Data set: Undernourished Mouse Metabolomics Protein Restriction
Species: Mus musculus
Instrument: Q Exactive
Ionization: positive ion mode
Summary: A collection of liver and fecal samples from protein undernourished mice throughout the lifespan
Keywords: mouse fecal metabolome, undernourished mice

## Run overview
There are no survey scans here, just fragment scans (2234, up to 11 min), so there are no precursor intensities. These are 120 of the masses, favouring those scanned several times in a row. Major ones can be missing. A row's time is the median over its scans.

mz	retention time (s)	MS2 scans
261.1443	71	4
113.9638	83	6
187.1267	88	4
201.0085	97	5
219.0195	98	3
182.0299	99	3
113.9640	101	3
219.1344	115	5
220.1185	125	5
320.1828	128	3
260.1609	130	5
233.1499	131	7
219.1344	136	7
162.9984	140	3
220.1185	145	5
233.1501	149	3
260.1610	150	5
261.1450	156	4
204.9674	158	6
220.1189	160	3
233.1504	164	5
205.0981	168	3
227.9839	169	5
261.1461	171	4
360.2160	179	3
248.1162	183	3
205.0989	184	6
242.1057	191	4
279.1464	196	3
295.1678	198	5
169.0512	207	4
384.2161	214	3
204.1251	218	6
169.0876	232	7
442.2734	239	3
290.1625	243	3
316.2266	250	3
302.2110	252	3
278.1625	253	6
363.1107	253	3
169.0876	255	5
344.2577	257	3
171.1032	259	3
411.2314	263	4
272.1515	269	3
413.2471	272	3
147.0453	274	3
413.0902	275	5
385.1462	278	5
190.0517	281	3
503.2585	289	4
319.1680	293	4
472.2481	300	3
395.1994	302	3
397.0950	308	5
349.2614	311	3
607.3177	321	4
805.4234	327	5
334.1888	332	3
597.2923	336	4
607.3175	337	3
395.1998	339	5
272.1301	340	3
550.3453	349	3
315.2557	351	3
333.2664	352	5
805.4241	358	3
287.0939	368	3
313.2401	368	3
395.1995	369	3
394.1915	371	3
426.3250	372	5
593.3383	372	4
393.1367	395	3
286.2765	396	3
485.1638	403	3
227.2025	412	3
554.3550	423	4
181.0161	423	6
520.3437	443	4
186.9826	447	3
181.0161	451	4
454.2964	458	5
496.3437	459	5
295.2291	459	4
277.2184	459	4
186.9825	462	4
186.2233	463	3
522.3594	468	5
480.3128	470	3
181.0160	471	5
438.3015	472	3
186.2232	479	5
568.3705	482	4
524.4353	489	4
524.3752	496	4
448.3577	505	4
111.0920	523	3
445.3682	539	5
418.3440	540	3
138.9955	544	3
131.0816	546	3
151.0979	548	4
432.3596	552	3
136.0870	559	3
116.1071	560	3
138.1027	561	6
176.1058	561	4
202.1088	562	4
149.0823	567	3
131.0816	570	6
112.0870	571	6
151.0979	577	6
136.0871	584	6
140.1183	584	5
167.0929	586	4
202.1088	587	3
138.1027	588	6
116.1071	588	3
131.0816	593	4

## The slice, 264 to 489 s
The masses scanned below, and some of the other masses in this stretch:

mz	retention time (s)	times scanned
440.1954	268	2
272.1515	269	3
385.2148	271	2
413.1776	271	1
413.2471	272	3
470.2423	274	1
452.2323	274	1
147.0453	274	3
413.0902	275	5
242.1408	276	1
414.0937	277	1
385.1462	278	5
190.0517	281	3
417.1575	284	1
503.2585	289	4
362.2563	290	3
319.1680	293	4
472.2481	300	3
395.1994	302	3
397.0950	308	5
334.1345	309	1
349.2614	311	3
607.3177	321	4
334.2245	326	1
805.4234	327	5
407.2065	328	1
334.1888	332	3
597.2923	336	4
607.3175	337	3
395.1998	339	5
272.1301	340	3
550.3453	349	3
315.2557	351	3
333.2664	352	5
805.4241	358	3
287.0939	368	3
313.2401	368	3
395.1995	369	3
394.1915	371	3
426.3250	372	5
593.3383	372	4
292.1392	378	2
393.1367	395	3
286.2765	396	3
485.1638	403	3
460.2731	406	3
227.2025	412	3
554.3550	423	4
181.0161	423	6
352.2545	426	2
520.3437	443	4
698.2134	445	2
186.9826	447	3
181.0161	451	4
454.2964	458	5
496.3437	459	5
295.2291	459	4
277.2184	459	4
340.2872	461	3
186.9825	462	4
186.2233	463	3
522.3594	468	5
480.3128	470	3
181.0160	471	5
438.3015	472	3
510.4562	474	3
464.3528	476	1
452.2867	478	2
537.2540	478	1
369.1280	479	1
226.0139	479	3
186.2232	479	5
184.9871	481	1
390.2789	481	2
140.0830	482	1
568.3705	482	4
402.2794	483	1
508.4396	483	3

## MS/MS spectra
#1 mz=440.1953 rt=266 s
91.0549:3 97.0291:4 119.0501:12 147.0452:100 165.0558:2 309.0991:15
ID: Best ion formula, uncertain: C21H30NO9+. Confidence 0.66.
Candidates for C21H26O9 [M+NH4]+, with the chance of each: 0.10 O=C(C=Cc1ccc(O)cc1)OC1C(OC2CC=CCC2O)OC(CO)C(O)C1O; 0.90 something else
Fragment ions: m/z 119.0501 C8H7O+; m/z 147.0452 C9H7O2+; m/z 309.0991 C15H17O7+

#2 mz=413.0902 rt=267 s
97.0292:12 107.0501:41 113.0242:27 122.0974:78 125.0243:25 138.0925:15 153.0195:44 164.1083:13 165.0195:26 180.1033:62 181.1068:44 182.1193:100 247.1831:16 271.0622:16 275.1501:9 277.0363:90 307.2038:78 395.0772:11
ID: The ion is C21H17O9+. This scan alone may not settle the call. Some main peaks are unassigned, so the spectrum may be mixed.

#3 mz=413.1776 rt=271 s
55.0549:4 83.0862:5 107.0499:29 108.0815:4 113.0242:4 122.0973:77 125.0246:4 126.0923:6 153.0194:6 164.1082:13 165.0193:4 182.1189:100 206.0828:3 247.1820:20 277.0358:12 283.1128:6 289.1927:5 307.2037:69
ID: Best ion formula, uncertain: C19H29N2O6S+. Confidence 0.53.
Fragment ions: m/z 83.0862 C6H11+; m/z 107.0499 C7H7O+; m/z 108.0815 C7H10N+; m/z 122.0973 C8H12N+; m/z 126.0923 C7H12NO+; m/z 153.0194 C7H5O4+; m/z 164.1082 C10H14NO+; m/z 165.0193 C8H5O4+; m/z 182.1189 C10H16NO2+; m/z 247.1820 C15H23N2O+; m/z 283.1128 C13H19N2O3S+; m/z 289.1927 C17H25N2O2+; m/z 307.2037 C17H27N2O3+

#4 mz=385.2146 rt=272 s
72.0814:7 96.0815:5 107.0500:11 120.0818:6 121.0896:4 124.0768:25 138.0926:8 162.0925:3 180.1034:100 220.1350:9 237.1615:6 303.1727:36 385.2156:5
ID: The ion is C22H29N2O4+. Confidence 0.93.
Fragment ions: m/z 72.0814 C4H10N+; m/z 96.0815 C6H10N+; m/z 107.0500 C7H7O+; m/z 120.0818 C8H10N+; m/z 124.0768 C7H10NO+; m/z 138.0926 C8H12NO+; m/z 180.1034 C10H14NO2+; m/z 220.1350 C13H18NO2+; m/z 237.1615 C13H21N2O2+; m/z 303.1727 C17H23N2O3+ (loss of C5H6O); m/z 385.2156 C22H29N2O4+ precursor

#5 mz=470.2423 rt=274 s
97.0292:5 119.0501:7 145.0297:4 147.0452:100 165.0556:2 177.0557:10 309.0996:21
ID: Ion C23H36NO9+, likely [M+NH4]+ of C23H32O9; structure open. Confidence 0.97. Likely class: Fatty Acyls.
Fragment ions: m/z 97.0292 C5H5O2+; m/z 119.0501 C8H7O+; m/z 147.0452 C9H7O2+; m/z 177.0557 C10H9O3+; m/z 309.0996 C15H17O7+

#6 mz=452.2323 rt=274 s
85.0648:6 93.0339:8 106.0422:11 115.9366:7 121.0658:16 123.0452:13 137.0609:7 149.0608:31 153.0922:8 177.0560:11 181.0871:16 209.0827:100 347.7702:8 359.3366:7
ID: Ion C23H34NO8+, likely [M+NH4]+ of C23H30O8; structure open. Confidence 0.96.
Candidates for C23H30O8 [M+NH4]+, with the chance of each: 0.15 Myristicanol A, COc1cc(C(O)C(C)Oc2c(OC)cc(C=CCO)cc2OC)cc(OC)c1OC; 0.08 COc1cc(C(OC)C(C)Oc2c(OC)cc(C=CCO)cc2OC)cc(OC)c1O (in silico); 0.77 something else
Fragment ions: m/z 85.0648 C5H9O+; m/z 93.0339 C6H5O+; m/z 106.0422 C7H6O+•; m/z 121.0658 C8H9O+; m/z 123.0452 C7H7O2+; m/z 137.0609 C8H9O2+; m/z 149.0608 C9H9O2+; m/z 153.0922 C9H13O2+; m/z 177.0560 C10H9O3+; m/z 181.0871 C10H13O3+; m/z 209.0827 C11H13O4+

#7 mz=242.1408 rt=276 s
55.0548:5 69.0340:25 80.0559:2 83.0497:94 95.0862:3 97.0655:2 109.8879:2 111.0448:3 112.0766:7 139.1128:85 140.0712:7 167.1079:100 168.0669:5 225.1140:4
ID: The ion is C12H20NO4+. Confidence 1.00. Likely class: Carboxylic acids and derivatives.
Fragment ions: m/z 55.0548 C4H7+; m/z 69.0340 C4H5O+; m/z 83.0497 C5H7O+; m/z 112.0766 C6H10NO+; m/z 139.1128 C9H15O+; m/z 140.0712 C7H10NO2+; m/z 167.1079 C10H15O2+ (loss of C2H5NO2); m/z 168.0669 C8H10NO3+ (loss of C4H10O)

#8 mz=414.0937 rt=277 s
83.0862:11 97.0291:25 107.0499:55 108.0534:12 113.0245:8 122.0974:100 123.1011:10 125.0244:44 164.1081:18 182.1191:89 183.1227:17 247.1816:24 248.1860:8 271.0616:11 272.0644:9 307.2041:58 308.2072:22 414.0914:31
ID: Best ion formula, uncertain: C21H17O9+. What was isolated is the M+1 isotope of that ion.

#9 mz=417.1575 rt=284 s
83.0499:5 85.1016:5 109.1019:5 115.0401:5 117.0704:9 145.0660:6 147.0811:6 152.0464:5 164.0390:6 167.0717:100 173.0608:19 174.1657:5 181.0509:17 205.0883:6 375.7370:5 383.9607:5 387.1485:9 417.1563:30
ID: The ion is C22H25O8+. Confidence 0.99.
Candidates for C22H26O9 [M+H-H2O]+, with the chance of each: 0.34 Ciwujiatone, COc1cc(C(=O)C2COC(c3cc(OC)c(O)c(OC)c3)C2CO)cc(OC)c1O; 0.66 something else
Fragment ions: m/z 83.0499 C5H7O+; m/z 85.1016 C6H13+; m/z 109.1019 C8H13+; m/z 115.0401 C5H7O3+; m/z 117.0704 C9H9+; m/z 145.0660 C10H9O+; m/z 147.0811 C10H11O+; m/z 167.0717 C9H11O3+; m/z 173.0608 C11H9O2+; m/z 181.0509 C9H9O4+; m/z 205.0883 C12H13O3+; m/z 387.1485 C21H23O7+ (loss of CH2O); m/z 417.1563 C22H25O8+ precursor

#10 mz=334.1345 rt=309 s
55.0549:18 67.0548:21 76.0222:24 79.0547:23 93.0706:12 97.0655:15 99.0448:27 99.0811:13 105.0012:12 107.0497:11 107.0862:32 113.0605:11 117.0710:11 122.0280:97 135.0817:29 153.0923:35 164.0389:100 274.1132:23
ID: Ion C14H24NO6S+, likely [M+H]+ of C14H23NO6S; structure open. Confidence 0.94. Likely class: Carboxylic acids and derivatives.
Candidates for C14H23NO6S [M+H]+, with the chance of each: 0.08 CC(=O)NC(CSC1CC(=O)OC1CCCCCO)C(=O)O; 0.03 CCCCC(O)C1OC(=O)CC1SCC(NC(C)=O)C(=O)O (in silico); 0.89 something else
Fragment ions: m/z 55.0549 C4H7+; m/z 67.0548 C5H7+; m/z 76.0222 C2H6NS+; m/z 79.0547 C6H7+; m/z 93.0706 C7H9+; m/z 97.0655 C6H9O+; m/z 99.0448 C5H7O2+; m/z 99.0811 C6H11O+; m/z 105.0012 C3H5O2S+; m/z 107.0497 C7H7O+; m/z 107.0862 C8H11+; m/z 113.0605 C6H9O2+; m/z 117.0710 C9H9+; m/z 122.0280 C3H8NO2S+; m/z 135.0817 C9H11O+; m/z 153.0923 C9H13O2+; m/z 164.0389 C5H10NO3S+; m/z 274.1132 C12H20NO4S+ (loss of C2H4O2)

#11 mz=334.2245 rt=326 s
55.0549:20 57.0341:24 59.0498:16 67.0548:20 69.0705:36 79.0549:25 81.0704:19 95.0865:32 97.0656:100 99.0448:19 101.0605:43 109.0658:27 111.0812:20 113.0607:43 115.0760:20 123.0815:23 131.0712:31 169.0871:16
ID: Ion C16H32NO6+, likely [M+NH4]+ of C16H28O6; structure open. Confidence 0.93.
Fragment ions: m/z 55.0549 C4H7+; m/z 57.0341 C3H5O+; m/z 59.0498 C3H7O+; m/z 67.0548 C5H7+; m/z 69.0705 C5H9+; m/z 79.0549 C6H7+; m/z 81.0704 C6H9+; m/z 95.0865 C7H11+; m/z 97.0656 C6H9O+; m/z 99.0448 C5H7O2+; m/z 101.0605 C5H9O2+; m/z 109.0658 C7H9O+; m/z 111.0812 C7H11O+; m/z 113.0607 C6H9O2+; m/z 115.0760 C6H11O2+; m/z 123.0815 C8H11O+; m/z 131.0712 C6H11O3+; m/z 169.0871 C9H13O3+

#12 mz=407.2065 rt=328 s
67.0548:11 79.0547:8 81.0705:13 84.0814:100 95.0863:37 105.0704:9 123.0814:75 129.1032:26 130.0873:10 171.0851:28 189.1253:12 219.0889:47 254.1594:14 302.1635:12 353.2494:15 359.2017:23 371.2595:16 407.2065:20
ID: Ion C18H35N2O4S2+, likely [M+H]+ of C18H34N2O4S2; structure open. Confidence 0.91. Likely class: Carboxylic acids and derivatives.
Candidates for C18H34N2O4S2 [M+H]+, with the chance of each: 0.12 CSCCC(CCCCC(=O)NCCCCC(NC(C)=O)C(=O)O)SC (in silico); 0.88 something else
Fragment ions: m/z 67.0548 C5H7+; m/z 79.0547 C6H7+; m/z 81.0705 C6H9+; m/z 84.0814 C5H10N+; m/z 95.0863 C7H11+; m/z 105.0704 C8H9+; m/z 123.0814 C8H11O+; m/z 129.1032 C6H13N2O+; m/z 130.0873 C6H12NO2+; m/z 171.0851 C9H15OS+; m/z 189.1253 C8H17N2O3+; m/z 219.0889 C10H19OS2+; m/z 254.1594 C14H24NOS+; m/z 302.1635 C15H28NOS2+; m/z 359.2017 C17H31N2O4S+ (loss of CH4S); m/z 407.2065 C18H35N2O4S2+ precursor

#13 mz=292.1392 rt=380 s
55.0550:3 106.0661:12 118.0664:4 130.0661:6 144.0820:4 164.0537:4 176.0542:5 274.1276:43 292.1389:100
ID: Ion C16H22NO2S+, likely [M+H]+ of C16H21NO2S; structure open. Confidence 0.81.
Fragment ions: m/z 55.0550 C4H7+; m/z 106.0661 C7H8N+; m/z 118.0664 C8H8N+; m/z 130.0661 C9H8N+; m/z 144.0820 C10H10N+; m/z 164.0537 C9H10NS+; m/z 176.0542 C10H10NS+; m/z 274.1276 C16H20NOS+ (loss of H2O); m/z 292.1389 C16H22NO2S+ precursor

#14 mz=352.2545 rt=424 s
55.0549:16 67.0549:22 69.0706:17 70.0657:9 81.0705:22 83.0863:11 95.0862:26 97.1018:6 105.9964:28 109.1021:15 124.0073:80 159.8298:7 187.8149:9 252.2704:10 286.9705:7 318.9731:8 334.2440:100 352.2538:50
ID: Ion C17H38NO4S+, likely [M+H]+ of C17H37NO4S; structure open. Confidence 0.96. Likely class: Organic sulfonic acids and derivatives.
Fragment ions: m/z 55.0549 C4H7+; m/z 67.0549 C5H7+; m/z 69.0706 C5H9+; m/z 70.0657 C4H8N+; m/z 81.0705 C6H9+; m/z 83.0863 C6H11+; m/z 95.0862 C7H11+; m/z 97.1018 C7H13+; m/z 105.9964 C2H4NO2S+; m/z 109.1021 C8H13+; m/z 124.0073 C2H6NO3S+; m/z 252.2704 C17H34N+; m/z 334.2440 C17H36NO3S+ (loss of H2O); m/z 352.2538 C17H38NO4S+ precursor

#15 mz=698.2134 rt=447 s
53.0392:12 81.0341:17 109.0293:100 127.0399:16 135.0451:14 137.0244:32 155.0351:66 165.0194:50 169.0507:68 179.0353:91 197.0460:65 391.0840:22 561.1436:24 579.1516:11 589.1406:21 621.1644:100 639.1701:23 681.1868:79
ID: Ion C34H36NO15+, likely [M+NH4]+ of C34H32O15; structure open. Confidence 0.99. Likely class: Benzopyrans.
Candidates for C34H32O15 [M+NH4]+, with the chance of each: 0.06 COC(=O)C12Oc3c(c(O)cc(C)c3-c3ccc4c(c3O)C(O)=C3C(=O)CC(C)C(O)C3(C(=O)OC)O4)C(O)=C1C(=O)CCC2OC(C)=O; 0.06 COC(=O)C12Oc3cc(C)c(-c4ccc(O)c5c4OC4(C(=O)OC)C(C(=O)CC(C)C4OC(C)=O)C5=O)c(O)c3C(=O)C1C(=O)CCC2O; 0.88 something else
Fragment ions: m/z 53.0392 C4H5+; m/z 81.0341 C5H5O+; m/z 109.0293 C6H5O2+; m/z 127.0399 C6H7O3+; m/z 135.0451 C8H7O2+; m/z 137.0244 C7H5O3+; m/z 155.0351 C7H7O4+; m/z 165.0194 C8H5O4+; m/z 169.0507 C8H9O4+; m/z 179.0353 C9H7O4+; m/z 197.0460 C9H9O5+; m/z 391.0840 C22H15O7+; m/z 561.1436 C30H25O11+; m/z 579.1516 C30H27O12+; m/z 589.1406 C31H25O12+; m/z 621.1644 C32H29O13+ (loss of C2H7NO2); m/z 681.1868 C34H33O15+ (loss of NH3)

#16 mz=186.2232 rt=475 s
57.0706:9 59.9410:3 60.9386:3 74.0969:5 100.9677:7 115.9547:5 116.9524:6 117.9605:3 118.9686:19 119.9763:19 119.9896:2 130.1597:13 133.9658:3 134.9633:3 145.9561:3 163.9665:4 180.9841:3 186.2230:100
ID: The ion is C12H28N+.

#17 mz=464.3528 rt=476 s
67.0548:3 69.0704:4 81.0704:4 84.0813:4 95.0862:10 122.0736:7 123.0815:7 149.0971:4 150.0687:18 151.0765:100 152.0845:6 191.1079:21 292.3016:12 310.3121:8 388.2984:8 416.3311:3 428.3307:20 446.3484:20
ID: Best ion formula, uncertain: C24H51NO5P+. Another ion of the same compound would help confirm this. Confidence 0.67.
Fragment ions: m/z 81.0704 C6H9+; m/z 95.0862 C7H11+; m/z 123.0815 C8H11O+; m/z 149.0971 C10H13O+; m/z 151.0765 C9H11O2+; m/z 191.1079 C12H15O2+; m/z 292.3016 C20H38N+; m/z 310.3121 C20H40NO+; m/z 388.2984 C21H43NO3P+ (loss of C3H8O2); m/z 428.3307 C24H47NO3P+ (loss of 2 H2O)

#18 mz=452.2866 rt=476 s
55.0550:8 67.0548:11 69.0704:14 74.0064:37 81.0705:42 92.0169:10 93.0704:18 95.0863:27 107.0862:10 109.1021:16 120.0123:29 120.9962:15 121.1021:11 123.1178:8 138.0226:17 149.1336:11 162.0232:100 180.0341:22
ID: [M+H]+ of C25H41NO4S; best candidate, uncertain: CC(=O)NC(CS(=O)CC=C(C)CCC=C(C)CCC=C(C)CCC=C(C)C)C(=O)O. Confidence 0.53.
Candidates for C25H41NO4S [M+H]+, with the chance of each: 0.53 CC(=O)NC(CS(=O)CC=C(C)CCC=C(C)CCC=C(C)CCC=C(C)C)C(=O)O; 0.47 something else
Fragment ions: m/z 55.0550 C4H7+; m/z 67.0548 C5H7+; m/z 69.0704 C5H9+; m/z 74.0064 C2H4NS+; m/z 81.0705 C6H9+; m/z 92.0169 C2H6NOS+; m/z 93.0704 C7H9+; m/z 95.0863 C7H11+; m/z 107.0862 C8H11+; m/z 109.1021 C8H13+; m/z 120.0123 C3H6NO2S+; m/z 120.9962 C3H5O3S+; m/z 121.1021 C9H13+; m/z 123.1178 C9H15+; m/z 138.0226 C3H8NO3S+; m/z 149.1336 C11H17+; m/z 162.0232 C5H8NO3S+; m/z 180.0341 C5H10NO4S+

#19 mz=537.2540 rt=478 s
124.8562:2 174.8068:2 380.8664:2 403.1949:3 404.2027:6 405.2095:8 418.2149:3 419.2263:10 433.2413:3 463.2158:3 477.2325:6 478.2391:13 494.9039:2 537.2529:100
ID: Ion C32H33N4O4+, likely [M+H]+ of C32H32N4O4; structure open. Confidence 0.96. Likely class: Tetrapyrroles and derivatives.
Candidates for C32H32N4O4 [M+H]+, with the chance of each: 0.26 C=Cc1c(C)c2cc3cc(C)c(cc4nc(cc5nc(cc1[nH]2)C(C)=C5CCC(=O)O)C(CCC(=O)O)=C4C)[nH]3; 0.12 CCC1=C(C)C2=CC3=NC(=CC4=NC(=CC5=NC(=CC1=N2)C(C)=C5)C(C)=C4CCC(=O)O)C(CCC(=O)O)=C3C; 0.03 C=Cc1c(C)c2cc3nc(cc4[nH]c(cc5nc(cc1[nH]2)C(C)=C5CC)c(C)c4C(=O)O)C(CCC(=O)O)=C3C; 0.59 something else
Fragment ions: m/z 404.2027 C29H26NO+; m/z 418.2149 C25H28N3O3+; m/z 463.2158 C29H27N4O2+ (loss of C3H6O2); m/z 477.2325 C30H29N4O2+ (loss of C2H4O2); m/z 537.2529 C32H33N4O4+ precursor

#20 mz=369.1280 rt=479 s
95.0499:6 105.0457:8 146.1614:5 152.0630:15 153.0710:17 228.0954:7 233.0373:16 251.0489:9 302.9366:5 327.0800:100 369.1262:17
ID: [M+H]+ of C21H21O4P; a weak lead is diphenyl (4-propan-2-ylphenyl) phosphate, CC(C)c1ccc(OP(=O)(Oc2ccccc2)Oc2ccccc2)cc1 or something close to it. Confidence 0.51. Likely class: Organic phosphoric acids and derivatives.
Fragment ions: m/z 95.0499 C6H7O+; m/z 152.0630 C12H8+•; m/z 153.0710 C12H9+; m/z 233.0373 C12H10O3P+; m/z 251.0489 C12H12O4P+; m/z 327.0800 C18H16O4P+ (loss of C3H6); m/z 369.1262 C21H22O4P+ precursor

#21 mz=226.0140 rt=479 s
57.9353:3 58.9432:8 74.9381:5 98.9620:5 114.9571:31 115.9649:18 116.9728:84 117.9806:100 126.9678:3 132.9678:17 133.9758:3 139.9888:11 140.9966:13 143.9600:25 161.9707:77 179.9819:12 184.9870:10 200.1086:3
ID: Likely inorganic or metal-containing ion. Confidence 0.80.

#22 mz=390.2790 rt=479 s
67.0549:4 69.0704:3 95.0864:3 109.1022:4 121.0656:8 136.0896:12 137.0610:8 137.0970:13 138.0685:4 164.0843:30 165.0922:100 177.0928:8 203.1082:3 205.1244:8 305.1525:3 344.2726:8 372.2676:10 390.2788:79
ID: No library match. Ranked ion formulas (unconfirmed): C22H36N3O3+ 0.88. Top candidate: [M+H]+ of C22H35N3O3. Under C22H36N3O3+: fragment formulas: 372.2676 C22H34N3O2+, 344.2726 C21H34N3O+, 205.1244 C13H17O2+, 177.0928 C11H13O2+, 165.0922 C10H13O2+, 137.0970 C9H13O+, 137.0610 C8H9O2+, 121.0656 C8H9O+, 67.0549 C5H7+. Neutral losses: H2O to 372.2676.

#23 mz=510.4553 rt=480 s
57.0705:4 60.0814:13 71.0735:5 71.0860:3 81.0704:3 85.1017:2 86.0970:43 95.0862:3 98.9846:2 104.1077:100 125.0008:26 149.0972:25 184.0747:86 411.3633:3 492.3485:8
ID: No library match. Formula: undetermined. Low-mass fragments fit 149.0972 C10H13O+, 104.1077 C5H14NO+, 86.0970 C5H12N+, 60.0814 C3H10N+.

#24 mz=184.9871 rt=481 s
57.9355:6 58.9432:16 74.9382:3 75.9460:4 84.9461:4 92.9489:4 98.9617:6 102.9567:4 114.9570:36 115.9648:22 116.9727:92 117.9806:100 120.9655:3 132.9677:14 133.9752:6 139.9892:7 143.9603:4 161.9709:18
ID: Likely inorganic or metal-containing ion. Confidence 0.80.

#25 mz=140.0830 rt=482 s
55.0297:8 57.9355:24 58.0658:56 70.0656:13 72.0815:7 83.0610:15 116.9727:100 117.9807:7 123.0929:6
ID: Ion C6H10N3O+, likely [M+H]+ of C6H9N3O; structure open. Some main peaks are unassigned, so the spectrum may be mixed.

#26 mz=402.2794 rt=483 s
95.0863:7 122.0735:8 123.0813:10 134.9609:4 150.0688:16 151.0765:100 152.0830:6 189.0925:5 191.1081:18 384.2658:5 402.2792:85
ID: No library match. Ranked ion formulas (unconfirmed): C23H36N3O3+ 0.53. Top candidate: [M+H]+ of C23H35N3O3. Under C23H36N3O3+: assigned product ions: 384.2658 C23H34N3O2+, 191.1081 C12H15O2+, 189.0925 C12H13O2+, 152.0830 C7H10N3O+, 151.0765 C9H11O2+, 123.0813 C8H11O+, 95.0863 C7H11+.

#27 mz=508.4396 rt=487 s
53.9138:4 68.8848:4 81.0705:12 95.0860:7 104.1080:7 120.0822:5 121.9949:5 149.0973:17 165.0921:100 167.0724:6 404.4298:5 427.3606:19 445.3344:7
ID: Ion C31H58NO4+, likely [M+NH4]+ of C31H54O4; structure open. Confidence 0.87. Likely class: Prenol lipids.
Fragment ions: m/z 81.0705 C6H9+; m/z 95.0860 C7H11+; m/z 149.0973 C10H13O+; m/z 165.0921 C10H13O2+; m/z 167.0724 C9H11O3+; m/z 404.4298 C28H54N+; m/z 427.3606 C29H47O2+

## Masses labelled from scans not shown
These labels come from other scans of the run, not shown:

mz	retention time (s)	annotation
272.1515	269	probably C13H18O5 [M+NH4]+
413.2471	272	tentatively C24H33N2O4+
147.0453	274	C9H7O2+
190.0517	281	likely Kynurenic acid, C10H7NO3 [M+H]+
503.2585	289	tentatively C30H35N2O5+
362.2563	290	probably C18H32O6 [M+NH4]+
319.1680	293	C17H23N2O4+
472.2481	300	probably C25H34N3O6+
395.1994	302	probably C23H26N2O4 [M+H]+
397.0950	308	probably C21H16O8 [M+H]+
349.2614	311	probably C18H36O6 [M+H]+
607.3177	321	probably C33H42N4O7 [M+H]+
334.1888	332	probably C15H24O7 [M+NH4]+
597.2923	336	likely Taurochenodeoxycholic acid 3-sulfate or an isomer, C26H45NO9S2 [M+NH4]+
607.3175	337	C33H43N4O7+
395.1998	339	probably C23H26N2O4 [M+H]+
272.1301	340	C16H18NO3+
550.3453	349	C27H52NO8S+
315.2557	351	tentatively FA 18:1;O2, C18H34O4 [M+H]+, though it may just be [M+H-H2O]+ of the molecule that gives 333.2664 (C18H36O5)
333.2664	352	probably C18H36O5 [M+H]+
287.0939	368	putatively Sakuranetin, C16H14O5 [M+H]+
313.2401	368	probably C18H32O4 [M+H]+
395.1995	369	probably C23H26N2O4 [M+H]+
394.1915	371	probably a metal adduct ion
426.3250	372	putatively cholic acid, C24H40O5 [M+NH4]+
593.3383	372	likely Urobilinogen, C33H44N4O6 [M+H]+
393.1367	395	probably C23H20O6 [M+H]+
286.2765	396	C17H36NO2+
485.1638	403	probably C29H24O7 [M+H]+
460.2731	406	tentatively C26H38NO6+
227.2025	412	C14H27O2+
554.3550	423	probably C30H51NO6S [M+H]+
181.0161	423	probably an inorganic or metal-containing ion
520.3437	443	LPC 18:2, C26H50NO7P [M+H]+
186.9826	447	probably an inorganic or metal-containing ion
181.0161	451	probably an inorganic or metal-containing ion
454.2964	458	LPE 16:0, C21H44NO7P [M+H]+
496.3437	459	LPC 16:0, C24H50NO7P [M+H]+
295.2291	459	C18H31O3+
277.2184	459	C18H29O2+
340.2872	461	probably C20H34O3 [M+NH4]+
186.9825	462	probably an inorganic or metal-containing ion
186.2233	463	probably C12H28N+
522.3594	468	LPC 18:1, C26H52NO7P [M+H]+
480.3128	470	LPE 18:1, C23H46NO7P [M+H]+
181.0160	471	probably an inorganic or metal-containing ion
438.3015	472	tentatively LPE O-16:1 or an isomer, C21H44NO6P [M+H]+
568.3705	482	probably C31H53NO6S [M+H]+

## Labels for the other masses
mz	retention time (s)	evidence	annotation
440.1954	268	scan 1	tentatively C21H30NO9+
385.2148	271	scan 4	C22H29N2O4+
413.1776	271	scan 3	tentatively C19H29N2O6S+
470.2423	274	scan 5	probably C23H32O9 [M+NH4]+
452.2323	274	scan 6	probably C23H30O8 [M+NH4]+
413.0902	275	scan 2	probably C21H17O9+ (the spectrum may be mixed)
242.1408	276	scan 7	C12H20NO4+
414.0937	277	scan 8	perhaps an isotope peak of C21H17O9+
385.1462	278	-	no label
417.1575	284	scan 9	C22H25O8+
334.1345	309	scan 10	probably C14H23NO6S [M+H]+
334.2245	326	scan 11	probably C16H28O6 [M+NH4]+
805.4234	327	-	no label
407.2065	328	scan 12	probably C18H34N2O4S2 [M+H]+
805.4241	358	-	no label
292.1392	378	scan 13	probably C16H21NO2S [M+H]+
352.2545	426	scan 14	probably C17H37NO4S [M+H]+
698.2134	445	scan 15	probably C34H32O15 [M+NH4]+
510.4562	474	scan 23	no label
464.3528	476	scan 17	tentatively C24H51NO5P+
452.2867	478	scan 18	tentatively CC(=O)NC(CS(=O)CC=C(C)CCC=C(C)CCC=C(C)CCC=C(C)C)C(=O)O, C25H41NO4S [M+H]+
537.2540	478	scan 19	probably C32H32N4O4 [M+H]+
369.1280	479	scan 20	tentatively diphenyl (4-propan-2-ylphenyl) phosphate or an isomer, C21H21O4P [M+H]+, usually a lab contaminant
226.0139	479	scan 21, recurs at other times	probably an inorganic or metal-containing ion (perhaps background, or a peak's tail)
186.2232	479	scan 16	probably C12H28N+
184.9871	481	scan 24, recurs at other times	probably an inorganic or metal-containing ion (perhaps background, or a peak's tail)
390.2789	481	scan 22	no label
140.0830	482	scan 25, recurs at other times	probably C6H9N3O [M+H]+ (the spectrum may be mixed) (perhaps background, or a peak's tail)
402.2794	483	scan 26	no label
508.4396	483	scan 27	probably C31H54O4 [M+NH4]+